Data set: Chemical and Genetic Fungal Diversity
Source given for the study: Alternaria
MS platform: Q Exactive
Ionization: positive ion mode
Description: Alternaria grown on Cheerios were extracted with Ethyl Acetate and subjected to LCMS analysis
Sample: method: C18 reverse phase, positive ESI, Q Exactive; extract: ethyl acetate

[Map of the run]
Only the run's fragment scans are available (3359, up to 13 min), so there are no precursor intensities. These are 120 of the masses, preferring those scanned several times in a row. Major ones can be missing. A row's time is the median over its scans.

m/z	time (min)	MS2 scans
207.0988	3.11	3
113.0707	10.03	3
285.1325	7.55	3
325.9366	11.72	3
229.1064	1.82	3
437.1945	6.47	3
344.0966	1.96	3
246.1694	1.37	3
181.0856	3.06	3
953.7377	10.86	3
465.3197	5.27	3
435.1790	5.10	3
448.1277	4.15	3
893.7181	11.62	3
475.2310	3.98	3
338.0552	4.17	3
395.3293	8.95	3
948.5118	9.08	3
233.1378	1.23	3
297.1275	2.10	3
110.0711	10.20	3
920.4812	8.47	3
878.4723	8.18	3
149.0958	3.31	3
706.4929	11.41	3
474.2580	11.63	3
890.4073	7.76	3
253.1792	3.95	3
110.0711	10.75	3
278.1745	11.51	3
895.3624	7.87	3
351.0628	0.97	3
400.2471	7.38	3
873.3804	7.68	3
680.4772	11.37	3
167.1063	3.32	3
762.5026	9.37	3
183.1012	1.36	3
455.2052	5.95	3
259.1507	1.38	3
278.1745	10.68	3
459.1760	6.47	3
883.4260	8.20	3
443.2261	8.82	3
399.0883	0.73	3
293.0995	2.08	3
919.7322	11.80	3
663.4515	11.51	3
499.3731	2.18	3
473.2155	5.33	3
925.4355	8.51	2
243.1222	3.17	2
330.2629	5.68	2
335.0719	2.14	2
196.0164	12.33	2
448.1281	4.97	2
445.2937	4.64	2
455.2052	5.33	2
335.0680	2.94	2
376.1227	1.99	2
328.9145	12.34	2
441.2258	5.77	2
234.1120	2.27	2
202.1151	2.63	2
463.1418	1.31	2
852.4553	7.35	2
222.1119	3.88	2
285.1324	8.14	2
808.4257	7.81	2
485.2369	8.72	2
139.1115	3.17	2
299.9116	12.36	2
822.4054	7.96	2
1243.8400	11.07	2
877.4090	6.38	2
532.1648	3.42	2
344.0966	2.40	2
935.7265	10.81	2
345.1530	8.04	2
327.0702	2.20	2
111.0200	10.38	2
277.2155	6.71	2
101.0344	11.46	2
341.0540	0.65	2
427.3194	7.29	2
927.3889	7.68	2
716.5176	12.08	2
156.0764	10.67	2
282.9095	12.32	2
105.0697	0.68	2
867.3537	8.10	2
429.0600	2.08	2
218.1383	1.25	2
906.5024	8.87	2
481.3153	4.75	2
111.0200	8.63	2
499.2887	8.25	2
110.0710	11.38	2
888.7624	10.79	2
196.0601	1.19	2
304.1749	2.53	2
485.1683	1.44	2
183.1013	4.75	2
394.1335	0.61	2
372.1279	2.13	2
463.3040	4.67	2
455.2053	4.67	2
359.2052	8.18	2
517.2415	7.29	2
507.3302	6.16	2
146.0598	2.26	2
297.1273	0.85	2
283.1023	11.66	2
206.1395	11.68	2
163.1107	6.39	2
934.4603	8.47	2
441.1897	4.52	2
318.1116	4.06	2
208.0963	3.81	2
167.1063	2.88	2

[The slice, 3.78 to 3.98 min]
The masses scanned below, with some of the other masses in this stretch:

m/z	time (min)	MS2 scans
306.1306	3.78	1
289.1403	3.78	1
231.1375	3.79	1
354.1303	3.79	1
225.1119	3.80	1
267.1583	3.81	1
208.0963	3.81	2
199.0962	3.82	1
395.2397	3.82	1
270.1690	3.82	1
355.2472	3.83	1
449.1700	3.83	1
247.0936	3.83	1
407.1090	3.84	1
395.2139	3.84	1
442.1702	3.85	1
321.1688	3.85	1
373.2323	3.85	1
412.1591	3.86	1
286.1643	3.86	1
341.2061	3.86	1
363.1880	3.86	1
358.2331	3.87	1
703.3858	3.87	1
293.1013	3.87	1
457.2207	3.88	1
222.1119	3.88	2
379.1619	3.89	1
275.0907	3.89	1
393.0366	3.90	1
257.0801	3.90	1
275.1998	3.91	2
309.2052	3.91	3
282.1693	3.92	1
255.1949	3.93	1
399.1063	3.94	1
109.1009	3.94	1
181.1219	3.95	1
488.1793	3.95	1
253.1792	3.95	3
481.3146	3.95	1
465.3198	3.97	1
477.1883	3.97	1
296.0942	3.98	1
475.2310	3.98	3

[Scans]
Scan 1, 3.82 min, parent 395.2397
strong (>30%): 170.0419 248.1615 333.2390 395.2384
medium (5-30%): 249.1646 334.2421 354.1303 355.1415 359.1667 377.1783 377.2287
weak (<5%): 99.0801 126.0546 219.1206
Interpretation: Likely formula C20H36O6 ([M+Na]+, ion C20H36NaO6+). This scan alone may not settle the call.
Possible structures for C20H36O6 [M+Na]+ (probability): CCC1OC(=O)C(C)C(O)C(C)C(O)C(C)CC(C)C(=O)CC(O)C1C: 0.12 | CCC1OC(=O)CC(O)C(C)C(O)C(C)CC(C)C(=O)C(C)C(O)C1C: 0.10 | 8,8a-Deoxyoleandolide, CC1CC(C)C(O)C(C)C(O)C(C)C(=O)OC(C)C(C)C(O)C(C)C1=O: 0.10 | none of these: 0.68
Peak assignments: 99.0801 C6H11O+ | 333.2390 C19H34NaO3+ (loss of CH2O3) | 377.2287 C20H34NaO5+ (loss of H2O) | 395.2384 C20H36NaO6+ (precursor)

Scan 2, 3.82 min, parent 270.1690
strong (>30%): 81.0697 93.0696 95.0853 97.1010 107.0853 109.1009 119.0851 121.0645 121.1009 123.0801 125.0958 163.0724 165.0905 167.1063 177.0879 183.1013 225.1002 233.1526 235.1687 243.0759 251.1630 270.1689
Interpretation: Ion formula C14H24NO4+; adduct and structure open. This ion alone may not settle the call.
Peak assignments: 81.0697 C6H9+ | 93.0696 C7H9+ | 95.0853 C7H11+ | 97.1010 C7H13+ | 107.0853 C8H11+ | 109.1009 C8H13+ | 119.0851 C9H11+ | 121.0645 C8H9O+ | 121.1009 C9H13+ | 123.0801 C8H11O+ | 125.0958 C8H13O+ | 165.0905 C10H13O2+ | 167.1063 C10H15O2+ | 183.1013 C10H15O3+ (loss of C4H9NO) | 270.1689 C14H24NO4+ (precursor)

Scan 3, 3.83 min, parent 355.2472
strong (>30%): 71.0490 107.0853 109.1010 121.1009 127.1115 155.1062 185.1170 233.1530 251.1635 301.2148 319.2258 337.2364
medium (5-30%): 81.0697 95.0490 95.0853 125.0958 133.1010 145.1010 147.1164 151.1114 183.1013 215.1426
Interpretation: Ion formula C20H35O5+; adduct and structure open.
Peak assignments: 71.0490 C4H7O+ | 81.0697 C6H9+ | 95.0490 C6H7O+ | 95.0853 C7H11+ | 107.0853 C8H11+ | 109.1010 C8H13+ | 121.1009 C9H13+ | 125.0958 C8H13O+ | 127.1115 C8H15O+ | 133.1010 C10H13+ | 145.1010 C11H13+ | 147.1164 C11H15+ | 151.1114 C10H15O+ | 155.1062 C9H15O2+ | 183.1013 C10H15O3+ | 185.1170 C10H17O3+ | 251.1635 C15H23O3+ | 301.2148 C20H29O2+ (loss of 3 H2O) | 319.2258 C20H31O3+ (loss of 2 H2O) | 337.2364 C20H33O4+ (loss of H2O)

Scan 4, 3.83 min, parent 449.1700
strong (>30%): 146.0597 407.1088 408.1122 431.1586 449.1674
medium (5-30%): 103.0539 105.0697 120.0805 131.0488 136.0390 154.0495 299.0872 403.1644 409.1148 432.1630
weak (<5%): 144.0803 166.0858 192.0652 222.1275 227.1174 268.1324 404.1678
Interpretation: Ion formula probably C25H25N2O6+.

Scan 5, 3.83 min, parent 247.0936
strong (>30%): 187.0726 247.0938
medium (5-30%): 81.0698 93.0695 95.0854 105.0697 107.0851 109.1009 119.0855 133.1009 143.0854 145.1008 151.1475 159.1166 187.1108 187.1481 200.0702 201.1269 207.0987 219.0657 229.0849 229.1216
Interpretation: Likely formula C12H16O4 ([M+Na]+, ion C12H16NaO4+).
Peak assignments: 81.0698 C6H9+ | 93.0695 C7H9+ | 95.0854 C7H11+ | 105.0697 C8H9+ | 107.0851 C8H11+ | 109.1009 C8H13+ | 119.0855 C9H11+ | 133.1009 C10H13+ | 143.0854 C11H11+ | 145.1008 C11H13+ | 187.0726 C10H12NaO2+ (loss of C2H4O2) | 247.0938 C12H16NaO4+ (precursor)

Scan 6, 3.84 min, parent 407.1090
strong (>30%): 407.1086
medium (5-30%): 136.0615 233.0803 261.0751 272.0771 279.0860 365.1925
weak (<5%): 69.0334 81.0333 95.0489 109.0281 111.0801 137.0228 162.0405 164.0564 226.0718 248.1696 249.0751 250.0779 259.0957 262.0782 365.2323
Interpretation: Likely formula C21H20O7 ([M+Na]+, ion C21H20NaO7+). This ion alone may not settle the call.
Peak assignments: 69.0334 C4H5O+ | 81.0333 C5H5O+ | 95.0489 C6H7O+ | 109.0281 C6H5O2+ | 111.0801 C7H11O+ | 137.0228 C7H5O3+ | 233.0803 C13H13O4+ | 249.0751 C13H13O5+ | 259.0957 C15H15O4+ | 261.0751 C14H13O5+ | 279.0860 C14H15O6+ | 407.1086 C21H20NaO7+ (precursor)

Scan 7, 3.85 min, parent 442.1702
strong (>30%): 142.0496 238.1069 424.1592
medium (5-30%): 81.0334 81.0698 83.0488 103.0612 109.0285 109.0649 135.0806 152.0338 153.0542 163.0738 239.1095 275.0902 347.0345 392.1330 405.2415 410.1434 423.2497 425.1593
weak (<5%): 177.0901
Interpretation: Likely formula C20H27NO10 ([M+H]+, ion C20H28NO10+).
Peak assignments: 81.0334 C5H5O+ | 81.0698 C6H9+ | 83.0488 C5H7O+ | 109.0285 C6H5O2+ | 109.0649 C7H9O+ | 135.0806 C9H11O+ | 142.0496 C6H8NO3+ | 152.0338 C7H6NO3+ | 153.0542 C8H9O3+ | 177.0901 C11H13O2+ | 238.1069 C12H16NO4+ | 275.0902 C15H15O5+ | 392.1330 C19H22NO8+ | 410.1434 C19H24NO9+ (loss of CH4O) | 424.1592 C20H26NO9+ (loss of H2O)

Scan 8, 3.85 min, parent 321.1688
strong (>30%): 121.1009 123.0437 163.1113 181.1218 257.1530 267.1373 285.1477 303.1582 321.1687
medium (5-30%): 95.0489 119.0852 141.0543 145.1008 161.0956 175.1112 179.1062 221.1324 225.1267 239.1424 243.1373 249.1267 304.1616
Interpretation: Likely formula C18H24O5 ([M+H]+, ion C18H25O5+).
Possible structures for C18H24O5 [M+H]+ (probability): CC12CCC3C(CCC4(O)C(O)C(=O)C=CC34O)C1CCC2=O: 0.04 | Tricycloalternarene L, CC(CCC(=O)O)C1=CCC2(C)OC3=C(CC12)C(=O)CCC3O: 0.03 | Tricycloalternarene a, CC(CCC(=O)O)C1=CCC2(C)OC3=C(CC12)C(=O)C(O)CC3: 0.03 | none of these: 0.90
Peak assignments: 95.0489 C6H7O+ | 119.0852 C9H11+ | 121.1009 C9H13+ | 123.0437 C7H7O2+ | 141.0543 C7H9O3+ | 145.1008 C11H13+ | 161.0956 C11H13O+ | 163.1113 C11H15O+ | 175.1112 C12H15O+ | 179.1062 C11H15O2+ | 181.1218 C11H17O2+ | 221.1324 C17H17+ | 225.1267 C16H17O+ | 239.1424 C17H19O+ | 243.1373 C16H19O2+ (loss of C2H6O3) | 249.1267 C18H17O+ | 257.1530 C17H21O2+ (loss of CH2O2 + H2O) | 267.1373 C18H19O2+ (loss of 3 H2O) | 285.1477 C18H21O3+ (loss of 2 H2O) | 303.1582 C18H23O4+ (loss of H2O) | 321.1687 C18H25O5+ (precursor)

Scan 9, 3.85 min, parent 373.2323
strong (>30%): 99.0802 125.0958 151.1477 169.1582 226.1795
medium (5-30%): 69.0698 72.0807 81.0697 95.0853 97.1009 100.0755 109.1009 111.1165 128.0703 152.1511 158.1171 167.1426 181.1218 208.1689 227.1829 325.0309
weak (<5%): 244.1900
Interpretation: Ion formula probably C18H33N2O6+. This ion alone may not settle the call.
Peak assignments: 69.0698 C5H9+ | 72.0807 C4H10N+ | 81.0697 C6H9+ | 95.0853 C7H11+ | 97.1009 C7H13+ | 99.0802 C6H11O+ | 100.0755 C5H10NO+ | 109.1009 C8H13+ | 111.1165 C8H15+ | 125.0958 C8H13O+ | 128.0703 C6H10NO2+ | 151.1477 C11H19+ | 158.1171 C8H16NO2+ | 167.1426 C11H19O+ | 169.1582 C11H21O+ | 181.1218 C11H17O2+ | 208.1689 C13H22NO+ | 226.1795 C13H24NO2+ | 244.1900 C13H26NO3+

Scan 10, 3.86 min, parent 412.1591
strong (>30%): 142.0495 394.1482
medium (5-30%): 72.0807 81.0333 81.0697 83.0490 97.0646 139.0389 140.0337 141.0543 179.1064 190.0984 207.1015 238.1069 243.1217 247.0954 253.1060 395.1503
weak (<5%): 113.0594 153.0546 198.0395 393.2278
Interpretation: Likely formula C19H25NO9 ([M+H]+, ion C19H26NO9+).
Peak assignments: 72.0807 C4H10N+ | 81.0333 C5H5O+ | 81.0697 C6H9+ | 83.0490 C5H7O+ | 97.0646 C6H9O+ | 113.0594 C6H9O2+ | 139.0389 C7H7O3+ | 140.0337 C6H6NO3+ | 141.0543 C7H9O3+ | 142.0495 C6H8NO3+ | 153.0546 C8H9O3+ | 179.1064 C11H15O2+ | 190.0984 C12H14O2+• | 198.0395 C8H8NO5+ | 207.1015 C12H15O3+ | 238.1069 C12H16NO4+ | 243.1217 C12H19O5+ | 247.0954 C14H15O4+ | 253.1060 C13H17O5+ | 394.1482 C19H24NO8+ (loss of H2O)

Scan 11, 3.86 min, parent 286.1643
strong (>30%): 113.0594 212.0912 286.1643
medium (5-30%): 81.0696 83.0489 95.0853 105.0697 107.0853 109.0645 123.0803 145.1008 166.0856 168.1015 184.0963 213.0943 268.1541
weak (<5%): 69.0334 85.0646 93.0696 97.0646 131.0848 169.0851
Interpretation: Likely formula C14H23NO5 ([M+H]+, ion C14H24NO5+).
Peak assignments: 69.0334 C4H5O+ | 81.0696 C6H9+ | 83.0489 C5H7O+ | 85.0646 C5H9O+ | 93.0696 C7H9+ | 95.0853 C7H11+ | 97.0646 C6H9O+ | 105.0697 C8H9+ | 107.0853 C8H11+ | 109.0645 C7H9O+ | 113.0594 C6H9O2+ | 123.0803 C8H11O+ | 131.0848 C10H11+ | 145.1008 C11H13+ | 166.0856 C9H12NO2+ | 168.1015 C9H14NO2+ | 169.0851 C9H13O3+ | 184.0963 C9H14NO3+ | 212.0912 C10H14NO4+ (loss of C4H10O) | 268.1541 C14H22NO4+ (loss of H2O) | 286.1643 C14H24NO5+ (precursor)

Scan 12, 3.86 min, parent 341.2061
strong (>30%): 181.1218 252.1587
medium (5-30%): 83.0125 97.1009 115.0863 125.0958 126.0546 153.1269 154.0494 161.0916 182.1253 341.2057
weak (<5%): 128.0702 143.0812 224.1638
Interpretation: Ion formula probably C17H29N2O5+.
Peak assignments: 83.0125 C4H3O2+ | 97.1009 C7H13+ | 115.0863 C5H11N2O+ | 125.0958 C8H13O+ | 126.0546 C6H8NO2+ | 128.0702 C6H10NO2+ | 143.0812 C6H11N2O2+ | 153.1269 C10H17O+ | 154.0494 C7H8NO3+ | 161.0916 C6H13N2O3+ | 181.1218 C11H17O2+ | 224.1638 C13H22NO2+ | 252.1587 C14H22NO3+ (loss of C3H7NO2) | 341.2057 C17H29N2O5+ (precursor)

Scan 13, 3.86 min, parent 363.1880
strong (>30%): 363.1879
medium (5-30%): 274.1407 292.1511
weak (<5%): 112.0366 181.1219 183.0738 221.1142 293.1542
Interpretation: Ion formula probably C17H28N2NaO5+.
Peak assignments: 112.0366 C3H7NNaO2+ | 181.1219 C11H17O2+ | 183.0738 C6H12N2NaO3+ | 221.1142 C11H18NaO3+ | 274.1407 C14H21NNaO3+ (loss of C3H7NO2) | 292.1511 C14H23NNaO4+ (loss of C3H5NO) | 363.1879 C17H28N2NaO5+ (precursor)

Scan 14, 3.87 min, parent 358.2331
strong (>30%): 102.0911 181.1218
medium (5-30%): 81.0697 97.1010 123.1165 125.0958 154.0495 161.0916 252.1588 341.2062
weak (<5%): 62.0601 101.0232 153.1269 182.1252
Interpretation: Likely formula C17H28N2O5 ([M+NH4]+, ion C17H32N3O5+).
Peak assignments: 62.0601 C2H8NO+ | 81.0697 C6H9+ | 97.1010 C7H13+ | 101.0232 C4H5O3+ | 102.0911 C5H12NO+ | 123.1165 C9H15+ | 125.0958 C8H13O+ | 153.1269 C10H17O+ | 154.0495 C7H8NO3+ | 161.0916 C6H13N2O3+ | 181.1218 C11H17O2+ | 252.1588 C14H22NO3+ | 341.2062 C17H29N2O5+ (loss of NH3)

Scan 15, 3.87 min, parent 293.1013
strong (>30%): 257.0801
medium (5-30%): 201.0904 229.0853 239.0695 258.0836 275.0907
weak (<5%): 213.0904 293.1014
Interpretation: C15H16O6, seen as [M+H]+. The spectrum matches Altenuene, COc1cc(O)c2c(c1)C1=CC(O)C(O)CC1(C)OC2=O (MSI level 2).
Peak assignments: 201.0904 C13H13O2+ (loss of C2H4O4) | 213.0904 C14H13O2+ (loss of CH4O4) | 229.0853 C14H13O3+ (loss of CH2O2 + H2O) | 239.0695 C15H11O3+ (loss of 3 H2O) | 257.0801 C15H13O4+ (loss of 2 H2O) | 275.0907 C15H15O5+ (loss of H2O) | 293.1014 C15H17O6+ (precursor)

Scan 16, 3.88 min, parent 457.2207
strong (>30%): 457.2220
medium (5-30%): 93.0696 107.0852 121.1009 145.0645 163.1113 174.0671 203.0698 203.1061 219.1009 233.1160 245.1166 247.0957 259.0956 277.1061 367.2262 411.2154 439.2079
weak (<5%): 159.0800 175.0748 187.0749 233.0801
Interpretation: Ion formula C26H33O7+; adduct and structure open.
Peak assignments: 93.0696 C7H9+ | 107.0852 C8H11+ | 121.1009 C9H13+ | 145.0645 C10H9O+ | 159.0800 C11H11O+ | 163.1113 C11H15O+ | 174.0671 C11H10O2+• | 175.0748 C11H11O2+ | 187.0749 C12H11O2+ | 203.0698 C12H11O3+ | 203.1061 C13H15O2+ | 219.1009 C13H15O3+ | 233.0801 C13H13O4+ | 233.1160 C14H17O3+ | 245.1166 C15H17O3+ | 247.0957 C14H15O4+ | 259.0956 C15H15O4+ | 277.1061 C15H17O5+ | 367.2262 C24H31O3+ (loss of C2H2O4) | 411.2154 C25H31O5+ (loss of CH2O2) | 457.2220 C26H33O7+ (precursor)

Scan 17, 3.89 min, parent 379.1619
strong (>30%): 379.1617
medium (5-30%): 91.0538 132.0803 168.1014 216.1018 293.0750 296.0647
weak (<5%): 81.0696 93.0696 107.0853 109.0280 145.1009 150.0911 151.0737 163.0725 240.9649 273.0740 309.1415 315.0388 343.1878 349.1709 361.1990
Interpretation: Comes out with scan 14, and together they fit one molecule, C17H28N2O5, as [M+NH4]+ there and [M+K]+ here. So this ion is probably C17H28KN2O5+.
Peak assignments: 81.0696 C6H9+ | 91.0538 C7H7+ | 93.0696 C7H9+ | 107.0853 C8H11+ | 109.0280 C6H5O2+ | 132.0803 C9H10N+ | 145.1009 C11H13+ | 150.0911 C9H12NO+ | 168.1014 C9H14NO2+ | 216.1018 C11H17KN2+• | 379.1617 C17H28KN2O5+ (precursor)

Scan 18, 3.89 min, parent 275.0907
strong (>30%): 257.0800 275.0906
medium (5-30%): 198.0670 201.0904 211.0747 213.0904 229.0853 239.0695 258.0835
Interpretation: Ion formula C15H15O5+; adduct and structure open. Likely class: Benzopyrans.
Peak assignments: 201.0904 C13H13O2+ (loss of C2H2O3) | 211.0747 C14H11O2+ (loss of CH2O2 + H2O) | 213.0904 C14H13O2+ (loss of CH2O3) | 229.0853 C14H13O3+ (loss of CH2O2) | 239.0695 C15H11O3+ (loss of 2 H2O) | 257.0800 C15H13O4+ (loss of H2O) | 275.0906 C15H15O5+ (precursor)

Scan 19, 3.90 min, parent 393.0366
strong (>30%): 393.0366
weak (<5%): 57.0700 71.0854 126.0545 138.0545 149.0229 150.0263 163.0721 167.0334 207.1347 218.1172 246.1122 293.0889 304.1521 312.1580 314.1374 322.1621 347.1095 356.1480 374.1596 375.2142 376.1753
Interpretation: Small ions: 138.0545 C7H8NO2+, 126.0545 C6H8NO2+, 71.0854 C5H11+, 57.0700 C4H9+. No formula scored well. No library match.

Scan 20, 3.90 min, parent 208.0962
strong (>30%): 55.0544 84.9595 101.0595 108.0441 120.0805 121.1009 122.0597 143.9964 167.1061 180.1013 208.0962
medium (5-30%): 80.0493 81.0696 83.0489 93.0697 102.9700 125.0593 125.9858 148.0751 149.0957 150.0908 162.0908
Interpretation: Ion formula C11H14NO3+; adduct and structure open.
Possible structures (probability): 5-[2-formyl-5-(hydroxymethyl)pyrrol-1-yl]pentanoic acid, O=Cc1ccc(CO)n1CCCCC(=O)O as [M+H-H2O]+ (in silico): 0.06 | CC(C)C1C(=O)OCc2ccc(C=O)n21 as [M+H]+: 0.06 | CC(CC(=O)O)Cn1c(C=O)ccc1CO as [M+H-H2O]+ (in silico): 0.03 | none of these: 0.85
Peak assignments: 55.0544 C4H7+ | 80.0493 C5H6N+ | 81.0696 C6H9+ | 83.0489 C5H7O+ | 93.0697 C7H9+ | 101.0595 C5H9O2+ | 108.0441 C6H6NO+ | 120.0805 C8H10N+ (loss of C3H4O3) | 121.1009 C9H13+ (loss of C2HNO3) | 122.0597 C7H8NO+ (loss of C4H6O2) | 125.0593 C7H9O2+ (loss of C4H5NO) | 148.0751 C9H10NO+ (loss of C2H4O2) | 149.0957 C10H13O+ (loss of CHNO2) | 150.0908 C9H12NO+ (loss of C2H2O2) | 162.0908 C10H12NO+ (loss of CH2O2) | 180.1013 C10H14NO2+ (loss of CO) | 208.0962 C11H14NO3+ (precursor)

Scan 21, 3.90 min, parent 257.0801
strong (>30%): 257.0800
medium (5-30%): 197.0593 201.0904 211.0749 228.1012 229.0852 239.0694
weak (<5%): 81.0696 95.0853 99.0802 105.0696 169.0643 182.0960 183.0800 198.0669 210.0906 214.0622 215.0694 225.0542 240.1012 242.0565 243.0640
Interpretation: Elutes with scan 15, and the two masses fit one molecule, C15H16O6, as [M+H]+ there and [M+H-2H2O]+ here. So this ion is probably C15H13O4+.
Peak assignments: 105.0696 C8H9+ | 169.0643 C12H9O+ (loss of C3H4O3) | 183.0800 C13H11O+ (loss of C2H2O3) | 197.0593 C13H9O2+ (loss of C2H4O2) | 198.0669 C13H10O2+• | 201.0904 C13H13O2+ (loss of C2O2) | 211.0749 C14H11O2+ (loss of CH2O2) | 214.0622 C13H10O3+• | 215.0694 C13H11O3+ (loss of C2H2O) | 225.0542 C14H9O3+ (loss of CH4O) | 229.0852 C14H13O3+ (loss of CO) | 239.0694 C15H11O3+ (loss of H2O) | 242.0565 C14H10O4+• | 243.0640 C14H11O4+ (loss of CH2) | 257.0800 C15H13O4+ (precursor)

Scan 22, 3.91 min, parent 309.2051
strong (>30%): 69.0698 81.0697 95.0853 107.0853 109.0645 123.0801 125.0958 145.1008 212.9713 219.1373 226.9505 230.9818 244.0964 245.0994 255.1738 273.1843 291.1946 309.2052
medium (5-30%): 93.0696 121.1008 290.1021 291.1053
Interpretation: Ion formula C18H29O4+; adduct and structure open.
Peak assignments: 69.0698 C5H9+ | 81.0697 C6H9+ | 93.0696 C7H9+ | 95.0853 C7H11+ | 107.0853 C8H11+ | 109.0645 C7H9O+ | 121.1008 C9H13+ | 123.0801 C8H11O+ | 125.0958 C8H13O+ | 145.1008 C11H13+ | 219.1373 C14H19O2+ (loss of C4H10O2) | 255.1738 C18H23O+ (loss of 3 H2O) | 273.1843 C18H25O2+ (loss of 2 H2O) | 291.1946 C18H27O3+ (loss of H2O) | 309.2052 C18H29O4+ (precursor)

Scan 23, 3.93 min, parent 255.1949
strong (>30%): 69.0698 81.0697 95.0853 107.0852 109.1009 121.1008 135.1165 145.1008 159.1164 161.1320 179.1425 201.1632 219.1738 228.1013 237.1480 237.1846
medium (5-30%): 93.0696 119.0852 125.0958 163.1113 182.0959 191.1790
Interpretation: Ion formula C15H27O3+; adduct and structure open.
Peak assignments: 69.0698 C5H9+ | 81.0697 C6H9+ | 93.0696 C7H9+ | 95.0853 C7H11+ | 107.0852 C8H11+ | 109.1009 C8H13+ | 119.0852 C9H11+ | 121.1008 C9H13+ | 125.0958 C8H13O+ | 135.1165 C10H15+ | 159.1164 C12H15+ | 161.1320 C12H17+ | 179.1425 C12H19O+ (loss of C3H8O2) | 191.1790 C14H23+ (loss of CH2O2 + H2O) | 201.1632 C15H21+ (loss of 3 H2O) | 219.1738 C15H23O+ (loss of 2 H2O) | 237.1846 C15H25O2+ (loss of H2O)

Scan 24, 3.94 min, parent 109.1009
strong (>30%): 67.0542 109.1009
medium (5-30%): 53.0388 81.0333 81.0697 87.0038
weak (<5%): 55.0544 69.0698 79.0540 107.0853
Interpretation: Ion formula C8H13+; adduct and structure open.
Peak assignments: 53.0388 C4H5+ (loss of C4H8) | 55.0544 C4H7+ (loss of C4H6) | 67.0542 C5H7+ (loss of C3H6) | 69.0698 C5H9+ (loss of C3H4) | 79.0540 C6H7+ (loss of C2H6) | 81.0697 C6H9+ (loss of C2H4) | 109.1009 C8H13+ (precursor)

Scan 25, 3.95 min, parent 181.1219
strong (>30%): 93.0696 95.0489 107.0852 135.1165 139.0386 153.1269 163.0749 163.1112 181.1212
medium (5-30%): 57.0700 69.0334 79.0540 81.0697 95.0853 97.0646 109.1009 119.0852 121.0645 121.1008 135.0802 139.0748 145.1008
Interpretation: Likely formula C11H16O2 ([M+H]+, ion C11H17O2+).
Peak assignments: 57.0700 C4H9+ | 69.0334 C4H5O+ | 79.0540 C6H7+ | 81.0697 C6H9+ | 93.0696 C7H9+ (loss of C4H8O2) | 95.0489 C6H7O+ (loss of C5H10O) | 95.0853 C7H11+ (loss of C4H6O2) | 97.0646 C6H9O+ (loss of C5H8O) | 107.0852 C8H11+ (loss of C3H6O2) | 109.1009 C8H13+ (loss of C3H4O2) | 119.0852 C9H11+ (loss of C2H6O2) | 121.0645 C8H9O+ (loss of C3H8O) | 121.1008 C9H13+ (loss of C2H4O2) | 135.0802 C9H11O+ (loss of C2H6O) | 135.1165 C10H15+ (loss of CH2O2) | 139.0748 C8H11O2+ (loss of C3H6) | 145.1008 C11H13+ (loss of 2 H2O) | 153.1269 C10H17O+ (loss of CO) | 163.1112 C11H15O+ (loss of H2O) | 181.1212 C11H17O2+ (precursor)

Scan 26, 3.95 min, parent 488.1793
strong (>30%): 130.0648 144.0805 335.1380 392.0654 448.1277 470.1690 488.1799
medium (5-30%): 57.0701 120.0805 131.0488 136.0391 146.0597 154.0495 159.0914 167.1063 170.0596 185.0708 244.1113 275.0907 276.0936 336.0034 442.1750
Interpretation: Likely formula C27H25N3O6 ([M+H]+, ion C27H26N3O6+). Likely class: Carboxylic acids and derivatives.
Peak assignments: 57.0701 C4H9+ | 120.0805 C8H10N+ | 130.0648 C9H8N+ | 131.0488 C9H7O+ | 136.0391 C7H6NO2+ | 144.0805 C10H10N+ | 146.0597 C9H8NO+ | 154.0495 C7H8NO3+ | 159.0914 C10H11N2+ | 167.1063 C10H15O2+ | 170.0596 C11H8NO+ | 185.0708 C11H9N2O+ | 244.1113 C18H14N+ | 275.0907 C15H15O5+ | 335.1380 C20H19N2O3+ | 442.1750 C26H24N3O4+ (loss of CH2O2) | 470.1690 C27H24N3O5+ (loss of H2O) | 488.1799 C27H26N3O6+ (precursor)

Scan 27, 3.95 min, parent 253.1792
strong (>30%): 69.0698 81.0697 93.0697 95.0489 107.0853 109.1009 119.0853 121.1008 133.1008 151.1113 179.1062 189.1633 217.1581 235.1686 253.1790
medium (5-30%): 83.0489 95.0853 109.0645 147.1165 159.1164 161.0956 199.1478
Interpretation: Ion formula C15H25O3+; adduct and structure open.
Peak assignments: 69.0698 C5H9+ | 81.0697 C6H9+ | 83.0489 C5H7O+ | 93.0697 C7H9+ | 95.0489 C6H7O+ | 95.0853 C7H11+ | 107.0853 C8H11+ | 109.0645 C7H9O+ | 109.1009 C8H13+ | 119.0853 C9H11+ | 121.1008 C9H13+ | 133.1008 C10H13+ | 147.1165 C11H15+ | 151.1113 C10H15O+ | 159.1164 C12H15+ | 179.1062 C11H15O2+ (loss of C4H10O) | 189.1633 C14H21+ (loss of CH2O2 + H2O) | 199.1478 C15H19+ (loss of 3 H2O) | 217.1581 C15H21O+ (loss of 2 H2O) | 235.1686 C15H23O2+ (loss of H2O) | 253.1790 C15H25O3+ (precursor)

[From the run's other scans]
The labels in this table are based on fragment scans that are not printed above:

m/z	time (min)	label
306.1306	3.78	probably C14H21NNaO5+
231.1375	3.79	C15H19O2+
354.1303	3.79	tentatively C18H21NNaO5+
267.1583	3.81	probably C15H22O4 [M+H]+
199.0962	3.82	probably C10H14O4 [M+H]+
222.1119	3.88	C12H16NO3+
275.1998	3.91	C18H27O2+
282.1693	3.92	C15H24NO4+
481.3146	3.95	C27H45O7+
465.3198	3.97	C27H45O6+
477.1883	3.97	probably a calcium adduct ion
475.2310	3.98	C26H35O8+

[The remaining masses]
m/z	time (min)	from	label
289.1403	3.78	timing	probably [M+Na]+ of the molecule that gives 267.1583 (C15H22O4)
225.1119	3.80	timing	probably [M+H]+ of the molecule that gives 247.0936 (C12H16O4)
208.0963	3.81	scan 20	C11H14NO3+
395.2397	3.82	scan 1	probably C20H36O6 [M+Na]+
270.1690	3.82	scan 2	probably C14H24NO4+
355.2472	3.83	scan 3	C20H35O5+
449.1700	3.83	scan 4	tentatively C25H25N2O6+
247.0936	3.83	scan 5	probably C12H16O4 [M+Na]+
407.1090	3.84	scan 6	probably C21H20O7 [M+Na]+
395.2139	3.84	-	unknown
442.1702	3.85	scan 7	probably C20H27NO10 [M+H]+
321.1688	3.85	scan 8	probably C18H24O5 [M+H]+
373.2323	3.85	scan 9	tentatively C18H33N2O6+
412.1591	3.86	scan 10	probably C19H25NO9 [M+H]+
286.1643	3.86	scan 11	probably C14H23NO5 [M+H]+
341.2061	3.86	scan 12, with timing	probably [M+H]+ of the molecule that gives 358.2331 (C17H28N2O5)
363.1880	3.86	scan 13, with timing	probably [M+Na]+ of the molecule that gives 358.2331 (C17H28N2O5)
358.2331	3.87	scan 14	probably C17H28N2O5 [M+NH4]+
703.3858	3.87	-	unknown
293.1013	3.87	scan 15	putatively Altenuene, C15H16O6 [M+H]+
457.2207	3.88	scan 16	C26H33O7+
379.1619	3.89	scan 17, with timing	probably [M+K]+ of the molecule that gives 358.2331 (C17H28N2O5)
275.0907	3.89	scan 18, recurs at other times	C15H15O5+ (perhaps background, or a peak's tail)
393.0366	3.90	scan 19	unknown
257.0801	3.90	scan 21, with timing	probably [M+H-2H2O]+ of the molecule that gives 293.1013 (putatively Altenuene)
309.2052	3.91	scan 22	C18H29O4+
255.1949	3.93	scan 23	C15H27O3+
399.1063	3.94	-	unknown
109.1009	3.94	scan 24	C8H13+
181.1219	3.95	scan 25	probably C11H16O2 [M+H]+
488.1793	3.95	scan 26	probably C27H25N3O6 [M+H]+
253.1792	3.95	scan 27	C15H25O3+
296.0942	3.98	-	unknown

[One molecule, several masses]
- At 3.81 min, 2 masses probably come from one molecule, C15H22O4: 267.1583 [M+H]+ and 289.1403 [M+Na]+.
- At 3.83 min, 2 masses probably come from one molecule, C12H16O4: 247.0936 [M+Na]+ and 225.1119 [M+H]+.
- At 3.87 min, 4 masses probably come from one molecule, C17H28N2O5: 358.2331 [M+NH4]+, 341.2061 [M+H]+, 363.1880 [M+Na]+ and 379.1619 [M+K]+.
- At 3.87 min, 2 masses probably come from one molecule, putatively Altenuene (C15H16O6): 293.1013 [M+H]+ and 257.0801 [M+H-2H2O]+.